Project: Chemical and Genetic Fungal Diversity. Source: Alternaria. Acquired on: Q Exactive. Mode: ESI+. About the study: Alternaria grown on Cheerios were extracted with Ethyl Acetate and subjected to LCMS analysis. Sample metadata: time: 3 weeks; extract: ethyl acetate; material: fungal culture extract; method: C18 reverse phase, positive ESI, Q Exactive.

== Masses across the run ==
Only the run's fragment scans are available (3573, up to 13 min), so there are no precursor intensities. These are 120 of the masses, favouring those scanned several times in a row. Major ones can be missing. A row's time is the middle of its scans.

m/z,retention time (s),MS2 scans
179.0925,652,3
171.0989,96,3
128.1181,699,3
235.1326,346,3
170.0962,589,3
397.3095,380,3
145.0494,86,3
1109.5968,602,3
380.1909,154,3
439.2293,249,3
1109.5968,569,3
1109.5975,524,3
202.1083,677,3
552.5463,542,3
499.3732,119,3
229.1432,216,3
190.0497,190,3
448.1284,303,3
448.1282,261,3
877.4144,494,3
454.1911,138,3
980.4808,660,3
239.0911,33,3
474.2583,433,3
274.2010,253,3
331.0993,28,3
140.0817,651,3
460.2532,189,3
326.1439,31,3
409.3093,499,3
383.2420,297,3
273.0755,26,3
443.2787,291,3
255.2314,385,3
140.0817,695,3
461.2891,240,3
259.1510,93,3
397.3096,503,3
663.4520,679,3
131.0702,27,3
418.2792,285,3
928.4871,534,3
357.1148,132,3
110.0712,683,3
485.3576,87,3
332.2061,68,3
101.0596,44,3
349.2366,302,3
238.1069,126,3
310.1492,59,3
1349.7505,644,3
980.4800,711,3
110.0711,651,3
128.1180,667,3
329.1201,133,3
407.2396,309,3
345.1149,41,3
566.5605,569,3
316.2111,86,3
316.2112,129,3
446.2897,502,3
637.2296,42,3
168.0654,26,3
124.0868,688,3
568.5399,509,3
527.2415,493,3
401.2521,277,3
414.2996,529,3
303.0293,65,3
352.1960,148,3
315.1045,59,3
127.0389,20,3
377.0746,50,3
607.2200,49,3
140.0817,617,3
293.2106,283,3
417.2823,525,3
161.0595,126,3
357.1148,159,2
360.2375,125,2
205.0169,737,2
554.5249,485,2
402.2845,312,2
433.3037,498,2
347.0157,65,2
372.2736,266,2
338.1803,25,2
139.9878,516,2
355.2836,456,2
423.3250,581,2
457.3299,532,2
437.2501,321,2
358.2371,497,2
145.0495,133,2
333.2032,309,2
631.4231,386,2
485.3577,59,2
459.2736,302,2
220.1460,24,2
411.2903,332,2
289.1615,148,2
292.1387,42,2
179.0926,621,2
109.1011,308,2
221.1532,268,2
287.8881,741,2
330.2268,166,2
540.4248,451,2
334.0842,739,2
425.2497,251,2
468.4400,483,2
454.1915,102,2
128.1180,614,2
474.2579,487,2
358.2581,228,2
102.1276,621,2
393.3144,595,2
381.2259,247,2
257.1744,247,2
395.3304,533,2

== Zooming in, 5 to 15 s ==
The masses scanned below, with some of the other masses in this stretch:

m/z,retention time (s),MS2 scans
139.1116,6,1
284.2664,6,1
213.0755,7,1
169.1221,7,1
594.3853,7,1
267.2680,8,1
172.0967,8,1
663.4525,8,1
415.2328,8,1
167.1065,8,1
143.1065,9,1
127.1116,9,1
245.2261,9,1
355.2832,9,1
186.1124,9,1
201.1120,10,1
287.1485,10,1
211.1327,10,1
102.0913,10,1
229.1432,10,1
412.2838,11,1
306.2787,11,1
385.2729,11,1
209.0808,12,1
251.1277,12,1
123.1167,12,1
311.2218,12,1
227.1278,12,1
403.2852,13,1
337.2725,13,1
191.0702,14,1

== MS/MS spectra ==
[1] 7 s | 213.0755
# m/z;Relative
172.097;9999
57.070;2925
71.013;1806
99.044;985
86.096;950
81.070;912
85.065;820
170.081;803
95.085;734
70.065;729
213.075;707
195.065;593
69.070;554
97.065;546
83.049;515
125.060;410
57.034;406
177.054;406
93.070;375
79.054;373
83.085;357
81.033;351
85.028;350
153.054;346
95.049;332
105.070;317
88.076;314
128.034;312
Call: Ion formula C10H13O5+; adduct and structure open. Much of the strong signal is not assigned to this ion.

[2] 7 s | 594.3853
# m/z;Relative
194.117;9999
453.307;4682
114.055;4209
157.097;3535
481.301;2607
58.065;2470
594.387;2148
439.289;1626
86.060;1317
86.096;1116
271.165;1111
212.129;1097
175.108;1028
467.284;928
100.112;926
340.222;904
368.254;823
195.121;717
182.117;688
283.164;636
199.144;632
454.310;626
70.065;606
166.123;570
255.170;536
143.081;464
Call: Ion C30H52N5O7+, likely [M+H]+ of C30H51N5O7; structure open. Class: Peptidomimetics.
Fragment ions: 594.387: C30H52N5O7+ precursor; 481.301: C24H41N4O6+; 467.284: C23H39N4O6+; 453.307: C23H41N4O5+; 368.254: C19H34N3O4+; 340.222: C17H30N3O4+; 283.164: C14H23N2O4+; 271.165: C13H23N2O4+; 255.170: C13H23N2O3+; 212.129: C11H18NO3+; 199.144: C10H19N2O2+; 194.117: C11H16NO2+; 182.117: C10H16NO2+; 175.108: C7H15N2O3+; 166.123: C10H16NO+; 157.097: C7H13N2O2+; 143.081: C6H11N2O2+; 114.055: C5H8NO2+; 100.112: C6H14N+; 86.096: C5H12N+; 86.060: C4H8NO+; 70.065: C4H8N+; 58.065: C3H8N+

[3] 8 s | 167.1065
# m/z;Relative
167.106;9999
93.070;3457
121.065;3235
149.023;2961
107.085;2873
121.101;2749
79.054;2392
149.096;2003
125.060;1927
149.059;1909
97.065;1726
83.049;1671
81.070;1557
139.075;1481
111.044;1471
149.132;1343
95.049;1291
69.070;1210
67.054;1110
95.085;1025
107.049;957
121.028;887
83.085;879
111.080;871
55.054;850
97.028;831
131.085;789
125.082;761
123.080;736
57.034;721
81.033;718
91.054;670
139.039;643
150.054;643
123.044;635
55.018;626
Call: Ion C10H15O2+, likely [M+H]+ of C10H14O2; structure open.
Fragment ions: 167.106: C10H15O2+ precursor; 149.096: C10H13O+; 139.075: C8H11O2+; 131.085: C10H11+; 125.060: C7H9O2+; 123.080: C8H11O+; 123.044: C7H7O2+; 121.065: C8H9O+; 111.080: C7H11O+; 111.044: C6H7O2+; 107.085: C8H11+; 107.049: C7H7O+; 97.065: C6H9O+; 97.028: C5H5O2+; 95.085: C7H11+; 95.049: C6H7O+; 93.070: C7H9+; 91.054: C7H7+; 83.085: C6H11+; 83.049: C5H7O+; 81.070: C6H9+; 81.033: C5H5O+; 79.054: C6H7+; 69.070: C5H9+; 67.054: C5H7+; 57.034: C3H5O+; 55.054: C4H7+; 55.018: C3H3O+

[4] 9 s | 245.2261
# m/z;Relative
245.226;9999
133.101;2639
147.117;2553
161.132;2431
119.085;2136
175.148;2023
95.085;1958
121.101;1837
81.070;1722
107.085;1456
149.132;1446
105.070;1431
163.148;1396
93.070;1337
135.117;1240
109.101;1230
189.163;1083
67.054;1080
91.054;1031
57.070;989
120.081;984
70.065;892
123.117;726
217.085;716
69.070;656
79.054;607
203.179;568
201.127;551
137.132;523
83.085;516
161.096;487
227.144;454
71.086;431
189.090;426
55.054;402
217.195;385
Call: Mass differences fit C2H4 to 217.195, C3H6 to 203.179, C4H8 to 189.163. By mass alone: 163.148 C12H19+, 161.132 C12H17+, 149.132 C11H17+, 147.117 C11H15+, 137.132 C10H17+, 135.117 C10H15+, 133.101 C10H13+, 123.117 C9H15+, 119.085 C9H11+, 109.101 C8H13+, 107.085 C8H11+, 105.070 C8H9+, 95.085 C7H11+, 93.070 C7H9+, 91.054 C7H7+, 83.085 C6H11+, 81.070 C6H9+, 79.054 C6H7+, 71.086 C5H11+, 69.070 C5H9+, 67.054 C5H7+, 57.070 C4H9+, 55.054 C4H7+. No confident formula. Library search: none.

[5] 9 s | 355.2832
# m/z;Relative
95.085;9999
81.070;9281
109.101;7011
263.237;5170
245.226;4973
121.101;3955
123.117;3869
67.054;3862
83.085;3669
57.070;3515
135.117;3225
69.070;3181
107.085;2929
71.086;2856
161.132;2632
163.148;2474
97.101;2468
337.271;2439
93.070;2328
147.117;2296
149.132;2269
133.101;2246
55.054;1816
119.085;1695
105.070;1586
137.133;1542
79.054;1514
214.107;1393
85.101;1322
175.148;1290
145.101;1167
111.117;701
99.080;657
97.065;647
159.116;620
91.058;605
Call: Ion C21H39O4+, likely [M+H]+ of C21H38O4; structure open.
Fragment ions: 263.237: C18H31O+; 245.226: C18H29+; 175.148: C13H19+; 163.148: C12H19+; 161.132: C12H17+; 159.116: C12H15+; 149.132: C11H17+; 147.117: C11H15+; 145.101: C11H13+; 137.133: C10H17+; 135.117: C10H15+; 133.101: C10H13+; 123.117: C9H15+; 119.085: C9H11+; 111.117: C8H15+; 109.101: C8H13+; 107.085: C8H11+; 105.070: C8H9+; 99.080: C6H11O+; 97.101: C7H13+; 97.065: C6H9O+; 95.085: C7H11+; 93.070: C7H9+; 85.101: C6H13+; 83.085: C6H11+; 81.070: C6H9+; 79.054: C6H7+; 71.086: C5H11+; 69.070: C5H9+; 67.054: C5H7+; 57.070: C4H9+; 55.054: C4H7+

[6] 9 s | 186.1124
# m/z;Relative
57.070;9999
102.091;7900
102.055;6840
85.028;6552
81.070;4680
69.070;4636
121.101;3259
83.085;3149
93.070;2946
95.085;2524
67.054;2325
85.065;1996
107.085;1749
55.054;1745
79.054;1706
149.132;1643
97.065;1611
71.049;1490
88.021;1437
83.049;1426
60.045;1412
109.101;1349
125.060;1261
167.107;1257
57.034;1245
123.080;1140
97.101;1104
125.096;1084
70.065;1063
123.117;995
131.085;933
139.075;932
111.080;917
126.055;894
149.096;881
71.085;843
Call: Ion C9H16NO3+, likely [M+H]+ of C9H15NO3; structure open.
Fragment ions: 139.075: C8H11O2+; 126.055: C6H8NO2+; 125.096: C8H13O+; 125.060: C7H9O2+; 123.080: C8H11O+; 111.080: C7H11O+; 109.101: C8H13+; 107.085: C8H11+; 102.091: C5H12NO+; 102.055: C4H8NO2+; 97.101: C7H13+; 97.065: C6H9O+; 95.085: C7H11+; 93.070: C7H9+; 85.065: C5H9O+; 85.028: C4H5O2+; 83.085: C6H11+; 83.049: C5H7O+; 81.070: C6H9+; 79.054: C6H7+; 71.085: C5H11+; 71.049: C4H7O+; 70.065: C4H8N+; 69.070: C5H9+; 67.054: C5H7+; 60.045: C2H6NO+; 57.070: C4H9+; 57.034: C3H5O+; 55.054: C4H7+
Structure candidates for C9H15NO3 [M+H]+, most likely first: CC(=O)CC(=O)NC(=O)CC(C)C (in silico) 0.07; 2-methyl-N-(3-oxobutanoyl)butanamide, CCC(C)C(=O)NC(=O)CC(C)=O 0.06; N-(3-oxobutanoyl)pentanamide, CCCCC(=O)NC(=O)CC(C)=O 0.04; none of these 0.83

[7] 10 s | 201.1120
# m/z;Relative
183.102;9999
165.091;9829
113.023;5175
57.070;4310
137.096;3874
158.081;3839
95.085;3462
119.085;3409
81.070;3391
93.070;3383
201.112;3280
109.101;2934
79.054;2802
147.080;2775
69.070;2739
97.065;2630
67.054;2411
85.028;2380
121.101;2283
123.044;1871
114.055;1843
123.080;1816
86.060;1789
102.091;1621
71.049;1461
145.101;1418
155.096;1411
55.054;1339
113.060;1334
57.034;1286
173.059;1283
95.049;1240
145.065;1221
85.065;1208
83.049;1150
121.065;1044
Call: Ion C10H17O4+, likely [M+H]+ of C10H16O4; structure open.
Fragment ions: 201.112: C10H17O4+ precursor; 183.102: C10H15O3+; 165.091: C10H13O2+; 147.080: C10H11O+; 137.096: C9H13O+; 123.080: C8H11O+; 123.044: C7H7O2+; 121.065: C8H9O+; 119.085: C9H11+; 113.060: C6H9O2+; 113.023: C5H5O3+; 109.101: C8H13+; 97.065: C6H9O+; 95.085: C7H11+; 95.049: C6H7O+; 93.070: C7H9+; 85.065: C5H9O+; 85.028: C4H5O2+; 83.049: C5H7O+; 81.070: C6H9+; 79.054: C6H7+; 71.049: C4H7O+; 69.070: C5H9+; 67.054: C5H7+; 57.070: C4H9+; 57.034: C3H5O+; 55.054: C4H7+

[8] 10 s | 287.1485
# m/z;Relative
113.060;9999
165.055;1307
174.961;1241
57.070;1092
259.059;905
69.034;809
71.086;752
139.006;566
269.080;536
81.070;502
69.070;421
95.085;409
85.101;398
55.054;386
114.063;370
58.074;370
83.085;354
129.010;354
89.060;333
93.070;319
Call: Tentatively C=C(C)C(=O)OCCOCCOCCOC(=O)C(=C)C (C14H22O6, [M+H]+).
Fragment ions: 113.060: C6H9O2+; 95.085: C7H11+; 81.070: C6H9+; 71.086: C5H11+; 69.070: C5H9+; 69.034: C4H5O+; 57.070: C4H9+
Structure candidates for C14H22O6 [M+H]+, most likely first: C=C(C)C(=O)OCCOCCOCCOC(=O)C(=C)C 0.56; none of these 0.44

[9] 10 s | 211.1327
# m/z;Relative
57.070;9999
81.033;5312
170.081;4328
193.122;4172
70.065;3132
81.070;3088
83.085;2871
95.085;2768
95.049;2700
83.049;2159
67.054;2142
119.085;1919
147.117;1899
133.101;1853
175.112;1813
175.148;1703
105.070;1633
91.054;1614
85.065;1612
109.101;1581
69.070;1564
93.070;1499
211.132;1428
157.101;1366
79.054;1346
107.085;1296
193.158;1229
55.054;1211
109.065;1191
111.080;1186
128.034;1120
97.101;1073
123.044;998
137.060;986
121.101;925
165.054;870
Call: Mass differences fit H2O to 193.122, 2 H2O to 175.112, 3 H2O to 157.101, CH2O2 + H2O to 147.117. By mass alone: 147.117 C11H15+, 137.060 C8H9O2+, 133.101 C10H13+, 123.044 C7H7O2+, 119.085 C9H11+, 111.080 C7H11O+, 109.101 C8H13+, 109.065 C7H9O+, 107.085 C8H11+, 105.070 C8H9+, 97.101 C7H13+, 95.085 C7H11+, 95.049 C6H7O+, 93.070 C7H9+, 91.054 C7H7+, 85.065 C5H9O+, 83.085 C6H11+, 83.049 C5H7O+, 81.070 C6H9+, 81.033 C5H5O+, 79.054 C6H7+, 69.070 C5H9+, 67.054 C5H7+, 57.070 C4H9+, 55.054 C4H7+. No confident formula. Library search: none.

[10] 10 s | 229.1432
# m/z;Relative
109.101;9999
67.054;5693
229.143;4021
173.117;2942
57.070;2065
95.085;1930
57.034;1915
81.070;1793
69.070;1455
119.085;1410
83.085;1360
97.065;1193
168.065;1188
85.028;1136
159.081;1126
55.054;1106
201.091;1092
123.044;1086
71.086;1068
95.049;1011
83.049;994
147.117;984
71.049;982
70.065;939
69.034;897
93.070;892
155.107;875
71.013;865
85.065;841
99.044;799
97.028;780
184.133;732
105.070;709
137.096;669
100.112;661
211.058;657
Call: Ion C12H21O4+, likely [M+H]+ of C12H20O4; structure open.
Fragment ions: 229.143: C12H21O4+ precursor; 173.117: C9H17O3+; 159.081: C11H11O+; 155.107: C9H15O2+; 147.117: C11H15+; 137.096: C9H13O+; 123.044: C7H7O2+; 119.085: C9H11+; 109.101: C8H13+; 105.070: C8H9+; 99.044: C5H7O2+; 97.065: C6H9O+; 97.028: C5H5O2+; 95.085: C7H11+; 95.049: C6H7O+; 93.070: C7H9+; 85.065: C5H9O+; 85.028: C4H5O2+; 83.085: C6H11+; 83.049: C5H7O+; 81.070: C6H9+; 71.086: C5H11+; 71.049: C4H7O+; 71.013: C3H3O2+; 69.070: C5H9+; 69.034: C4H5O+; 67.054: C5H7+; 57.070: C4H9+; 57.034: C3H5O+; 55.054: C4H7+

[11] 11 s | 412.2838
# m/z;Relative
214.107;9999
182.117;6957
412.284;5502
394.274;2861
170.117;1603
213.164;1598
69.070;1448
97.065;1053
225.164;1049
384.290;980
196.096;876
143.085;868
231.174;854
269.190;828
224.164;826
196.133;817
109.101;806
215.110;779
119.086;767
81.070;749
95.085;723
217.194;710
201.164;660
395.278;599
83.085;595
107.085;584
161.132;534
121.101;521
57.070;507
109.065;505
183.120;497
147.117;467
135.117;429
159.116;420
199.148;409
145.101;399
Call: Ion formula C26H38NO3+; adduct and structure open. Class: Prenol lipids.
Fragment ions: 412.284: C26H38NO3+ precursor; 394.274: C26H36NO2+; 384.290: C25H38NO2+; 269.190: C19H25O+; 231.174: C16H23O+; 225.164: C17H21+; 224.164: C13H22NO2+; 217.194: C16H25+; 213.164: C16H21+; 201.164: C15H21+; 199.148: C15H19+; 196.133: C11H18NO2+; 196.096: C10H14NO3+; 182.117: C10H16NO2+; 170.117: C9H16NO2+; 161.132: C12H17+; 159.116: C12H15+; 147.117: C11H15+; 143.085: C11H11+; 135.117: C10H15+; 119.086: C9H11+; 109.101: C8H13+; 109.065: C7H9O+; 107.085: C8H11+; 97.065: C6H9O+; 95.085: C7H11+; 83.085: C6H11+; 81.070: C6H9+; 69.070: C5H9+; 57.070: C4H9+

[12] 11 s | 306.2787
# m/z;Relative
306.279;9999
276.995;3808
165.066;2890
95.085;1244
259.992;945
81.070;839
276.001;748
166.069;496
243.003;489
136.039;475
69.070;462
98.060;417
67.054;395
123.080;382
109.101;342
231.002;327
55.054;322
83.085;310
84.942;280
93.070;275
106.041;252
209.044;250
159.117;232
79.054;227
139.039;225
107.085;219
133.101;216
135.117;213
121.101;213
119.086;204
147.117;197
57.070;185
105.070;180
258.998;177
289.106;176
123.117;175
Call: Best ion formula, uncertain: C20H36NO+.

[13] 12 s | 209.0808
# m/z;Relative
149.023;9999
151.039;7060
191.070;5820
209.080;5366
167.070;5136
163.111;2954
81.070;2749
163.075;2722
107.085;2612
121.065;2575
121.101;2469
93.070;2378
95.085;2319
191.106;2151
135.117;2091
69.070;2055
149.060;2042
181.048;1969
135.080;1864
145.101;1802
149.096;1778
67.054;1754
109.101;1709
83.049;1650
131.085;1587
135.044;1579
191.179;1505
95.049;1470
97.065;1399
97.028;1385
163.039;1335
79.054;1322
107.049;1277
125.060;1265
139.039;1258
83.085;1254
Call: The ion is best explained as C11H13O4+.
Fragment ions: 209.080: C11H13O4+ precursor; 191.070: C11H11O3+; 181.048: C9H9O4+; 167.070: C9H11O3+; 163.075: C10H11O2+; 163.039: C9H7O3+; 151.039: C8H7O3+; 149.060: C9H9O2+; 149.023: C8H5O3+; 139.039: C7H7O3+; 135.080: C9H11O+; 135.044: C8H7O2+; 131.085: C10H11+; 125.060: C7H9O2+; 121.065: C8H9O+; 109.101: C8H13+; 107.085: C8H11+; 107.049: C7H7O+; 97.065: C6H9O+; 97.028: C5H5O2+; 95.085: C7H11+; 95.049: C6H7O+; 93.070: C7H9+; 83.049: C5H7O+; 81.070: C6H9+; 79.054: C6H7+; 69.070: C5H9+; 67.054: C5H7+

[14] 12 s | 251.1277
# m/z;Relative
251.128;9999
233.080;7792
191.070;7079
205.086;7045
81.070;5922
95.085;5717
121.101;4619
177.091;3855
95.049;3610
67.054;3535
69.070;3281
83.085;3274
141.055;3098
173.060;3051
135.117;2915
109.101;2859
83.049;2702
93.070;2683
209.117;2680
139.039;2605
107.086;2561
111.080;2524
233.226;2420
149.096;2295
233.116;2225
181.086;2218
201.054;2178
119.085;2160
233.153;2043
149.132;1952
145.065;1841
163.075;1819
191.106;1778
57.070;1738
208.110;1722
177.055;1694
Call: Ion formula C14H19O4+; adduct and structure open.
Fragment ions: 251.128: C14H19O4+ precursor; 233.116: C14H17O3+; 209.117: C12H17O3+; 208.110: C12H16O3+•; 205.086: C12H13O3+; 191.106: C12H15O2+; 191.070: C11H11O3+; 181.086: C10H13O3+; 177.091: C11H13O2+; 177.055: C10H9O3+; 173.060: C11H9O2+; 163.075: C10H11O2+; 149.132: C11H17+; 149.096: C10H13O+; 145.065: C10H9O+; 141.055: C7H9O3+; 139.039: C7H7O3+; 135.117: C10H15+; 119.085: C9H11+; 111.080: C7H11O+; 109.101: C8H13+; 107.086: C8H11+; 95.085: C7H11+; 95.049: C6H7O+; 93.070: C7H9+; 83.085: C6H11+; 83.049: C5H7O+; 81.070: C6H9+; 69.070: C5H9+; 67.054: C5H7+; 57.070: C4H9+

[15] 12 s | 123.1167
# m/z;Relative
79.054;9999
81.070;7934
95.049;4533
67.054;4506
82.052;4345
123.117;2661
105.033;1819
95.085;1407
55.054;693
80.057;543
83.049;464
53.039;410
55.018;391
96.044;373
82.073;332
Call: Ion formula C9H15+; adduct and structure open.
Fragment ions: 123.117: C9H15+ precursor; 95.085: C7H11+; 81.070: C6H9+; 79.054: C6H7+; 67.054: C5H7+; 55.054: C4H7+; 53.039: C4H5+

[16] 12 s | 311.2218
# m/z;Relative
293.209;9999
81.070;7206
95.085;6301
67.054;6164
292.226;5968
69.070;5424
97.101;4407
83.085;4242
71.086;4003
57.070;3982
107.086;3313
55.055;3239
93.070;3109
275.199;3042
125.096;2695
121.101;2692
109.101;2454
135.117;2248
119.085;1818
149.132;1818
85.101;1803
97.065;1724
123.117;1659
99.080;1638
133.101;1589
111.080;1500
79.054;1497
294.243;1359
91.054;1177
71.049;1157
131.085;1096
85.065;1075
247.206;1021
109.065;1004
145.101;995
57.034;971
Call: Ion formula C18H31O4+; adduct and structure open.
Fragment ions: 275.199: C18H27O2+; 247.206: C17H27O+; 149.132: C11H17+; 145.101: C11H13+; 135.117: C10H15+; 133.101: C10H13+; 131.085: C10H11+; 125.096: C8H13O+; 123.117: C9H15+; 119.085: C9H11+; 111.080: C7H11O+; 109.101: C8H13+; 109.065: C7H9O+; 107.086: C8H11+; 99.080: C6H11O+; 97.101: C7H13+; 97.065: C6H9O+; 95.085: C7H11+; 93.070: C7H9+; 91.054: C7H7+; 85.101: C6H13+; 85.065: C5H9O+; 83.085: C6H11+; 81.070: C6H9+; 79.054: C6H7+; 71.086: C5H11+; 71.049: C4H7O+; 69.070: C5H9+; 67.054: C5H7+; 57.070: C4H9+; 57.034: C3H5O+; 55.055: C4H7+

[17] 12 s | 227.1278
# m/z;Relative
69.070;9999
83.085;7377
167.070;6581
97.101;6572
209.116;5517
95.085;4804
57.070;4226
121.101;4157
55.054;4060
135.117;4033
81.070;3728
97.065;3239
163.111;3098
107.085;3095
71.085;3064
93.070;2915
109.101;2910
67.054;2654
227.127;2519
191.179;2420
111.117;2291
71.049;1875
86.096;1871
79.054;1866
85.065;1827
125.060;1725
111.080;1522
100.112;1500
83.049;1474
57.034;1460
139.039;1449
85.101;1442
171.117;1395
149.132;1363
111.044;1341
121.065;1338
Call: Mass differences fit H2O to 209.116, CH2O2 + H2O to 163.111, C5H8O4 to 95.085, C6H10O4 to 81.070. By mass alone: 167.070 C9H11O3+, 163.111 C11H15O+, 149.132 C11H17+, 139.039 C7H7O3+, 135.117 C10H15+, 125.060 C7H9O2+, 121.065 C8H9O+, 111.117 C8H15+, 111.080 C7H11O+, 111.044 C6H7O2+, 109.101 C8H13+, 107.085 C8H11+, 97.101 C7H13+, 97.065 C6H9O+, 95.085 C7H11+, 93.070 C7H9+, 86.096 C5H12N+, 85.101 C6H13+, 85.065 C5H9O+, 83.085 C6H11+, 83.049 C5H7O+, 81.070 C6H9+, 79.054 C6H7+, 71.085 C5H11+, 71.049 C4H7O+, 69.070 C5H9+, 67.054 C5H7+, 57.070 C4H9+, 57.034 C3H5O+, 55.054 C4H7+. No confident formula. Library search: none.

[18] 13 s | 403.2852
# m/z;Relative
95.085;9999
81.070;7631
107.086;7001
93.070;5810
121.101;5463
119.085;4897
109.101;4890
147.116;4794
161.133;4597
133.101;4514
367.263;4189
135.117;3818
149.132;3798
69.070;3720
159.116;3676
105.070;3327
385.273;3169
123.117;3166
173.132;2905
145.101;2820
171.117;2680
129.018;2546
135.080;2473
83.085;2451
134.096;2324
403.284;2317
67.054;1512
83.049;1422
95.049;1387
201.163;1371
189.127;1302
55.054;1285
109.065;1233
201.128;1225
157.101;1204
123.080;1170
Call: Ion formula C25H39O4+; adduct and structure open.
Fragment ions: 403.284: C25H39O4+ precursor; 385.273: C25H37O3+; 367.263: C25H35O2+; 201.163: C15H21+; 201.128: C14H17O+; 189.127: C13H17O+; 173.132: C13H17+; 171.117: C13H15+; 161.133: C12H17+; 159.116: C12H15+; 157.101: C12H13+; 149.132: C11H17+; 147.116: C11H15+; 145.101: C11H13+; 135.117: C10H15+; 135.080: C9H11O+; 133.101: C10H13+; 129.018: C5H5O4+; 123.117: C9H15+; 123.080: C8H11O+; 119.085: C9H11+; 109.101: C8H13+; 109.065: C7H9O+; 107.086: C8H11+; 105.070: C8H9+; 95.085: C7H11+; 95.049: C6H7O+; 93.070: C7H9+; 83.085: C6H11+; 83.049: C5H7O+; 81.070: C6H9+; 69.070: C5H9+; 67.054: C5H7+; 55.054: C4H7+
Structure candidates for C25H38O4 [M+H]+, most likely first: terpestacin, CC1=CCC2(C)C(=O)C(O)=C(C(C)CO)C2CC=C(C)C(O)CCC(C)=CCC1 0.49; none of these 0.51

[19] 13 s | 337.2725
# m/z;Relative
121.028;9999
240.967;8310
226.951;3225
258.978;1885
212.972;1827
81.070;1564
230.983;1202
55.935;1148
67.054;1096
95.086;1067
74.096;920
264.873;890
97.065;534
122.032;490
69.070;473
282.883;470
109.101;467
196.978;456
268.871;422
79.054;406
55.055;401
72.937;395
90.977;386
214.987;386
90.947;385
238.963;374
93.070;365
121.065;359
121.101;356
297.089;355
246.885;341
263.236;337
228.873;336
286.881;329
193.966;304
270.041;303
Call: Ion formula C21H37O3+; adduct and structure open. This scan alone may not settle the call. Much of the strong signal is not assigned to this ion.

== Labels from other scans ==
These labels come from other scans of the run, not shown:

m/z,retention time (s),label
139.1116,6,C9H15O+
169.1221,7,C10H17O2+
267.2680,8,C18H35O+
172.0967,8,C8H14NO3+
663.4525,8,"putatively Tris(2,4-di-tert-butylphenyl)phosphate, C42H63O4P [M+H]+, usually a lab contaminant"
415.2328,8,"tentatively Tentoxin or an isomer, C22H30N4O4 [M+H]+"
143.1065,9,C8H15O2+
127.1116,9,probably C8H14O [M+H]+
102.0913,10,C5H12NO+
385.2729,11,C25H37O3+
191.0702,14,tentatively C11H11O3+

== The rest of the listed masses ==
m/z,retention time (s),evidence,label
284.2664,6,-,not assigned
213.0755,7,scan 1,probably C10H13O5+ (the spectrum may be mixed)
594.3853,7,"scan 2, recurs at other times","probably C30H51N5O7 [M+H]+ (perhaps background, or a peak's tail)"
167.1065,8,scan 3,probably C10H14O2 [M+H]+
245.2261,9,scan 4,not assigned
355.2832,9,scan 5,probably C21H38O4 [M+H]+
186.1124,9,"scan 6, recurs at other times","probably C9H15NO3 [M+H]+ (perhaps background, or a peak's tail)"
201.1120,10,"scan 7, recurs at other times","probably C10H16O4 [M+H]+ (perhaps background, or a peak's tail)"
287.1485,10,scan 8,"tentatively C=C(C)C(=O)OCCOCCOCCOC(=O)C(=C)C, C14H22O6 [M+H]+, usually a lab contaminant"
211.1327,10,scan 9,not assigned
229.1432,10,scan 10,probably C12H20O4 [M+H]+
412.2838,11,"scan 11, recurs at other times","C26H38NO3+ (perhaps background, or a peak's tail)"
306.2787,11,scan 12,tentatively C20H36NO+
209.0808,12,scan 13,C11H13O4+
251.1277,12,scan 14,C14H19O4+
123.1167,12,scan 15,C9H15+
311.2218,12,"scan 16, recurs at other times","C18H31O4+ (perhaps background, or a peak's tail)"
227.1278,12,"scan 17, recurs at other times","not assigned (perhaps background, or a peak's tail)"
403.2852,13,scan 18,C25H39O4+
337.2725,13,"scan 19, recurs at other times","probably C21H37O3+ (the spectrum may be mixed) (perhaps background, or a peak's tail)"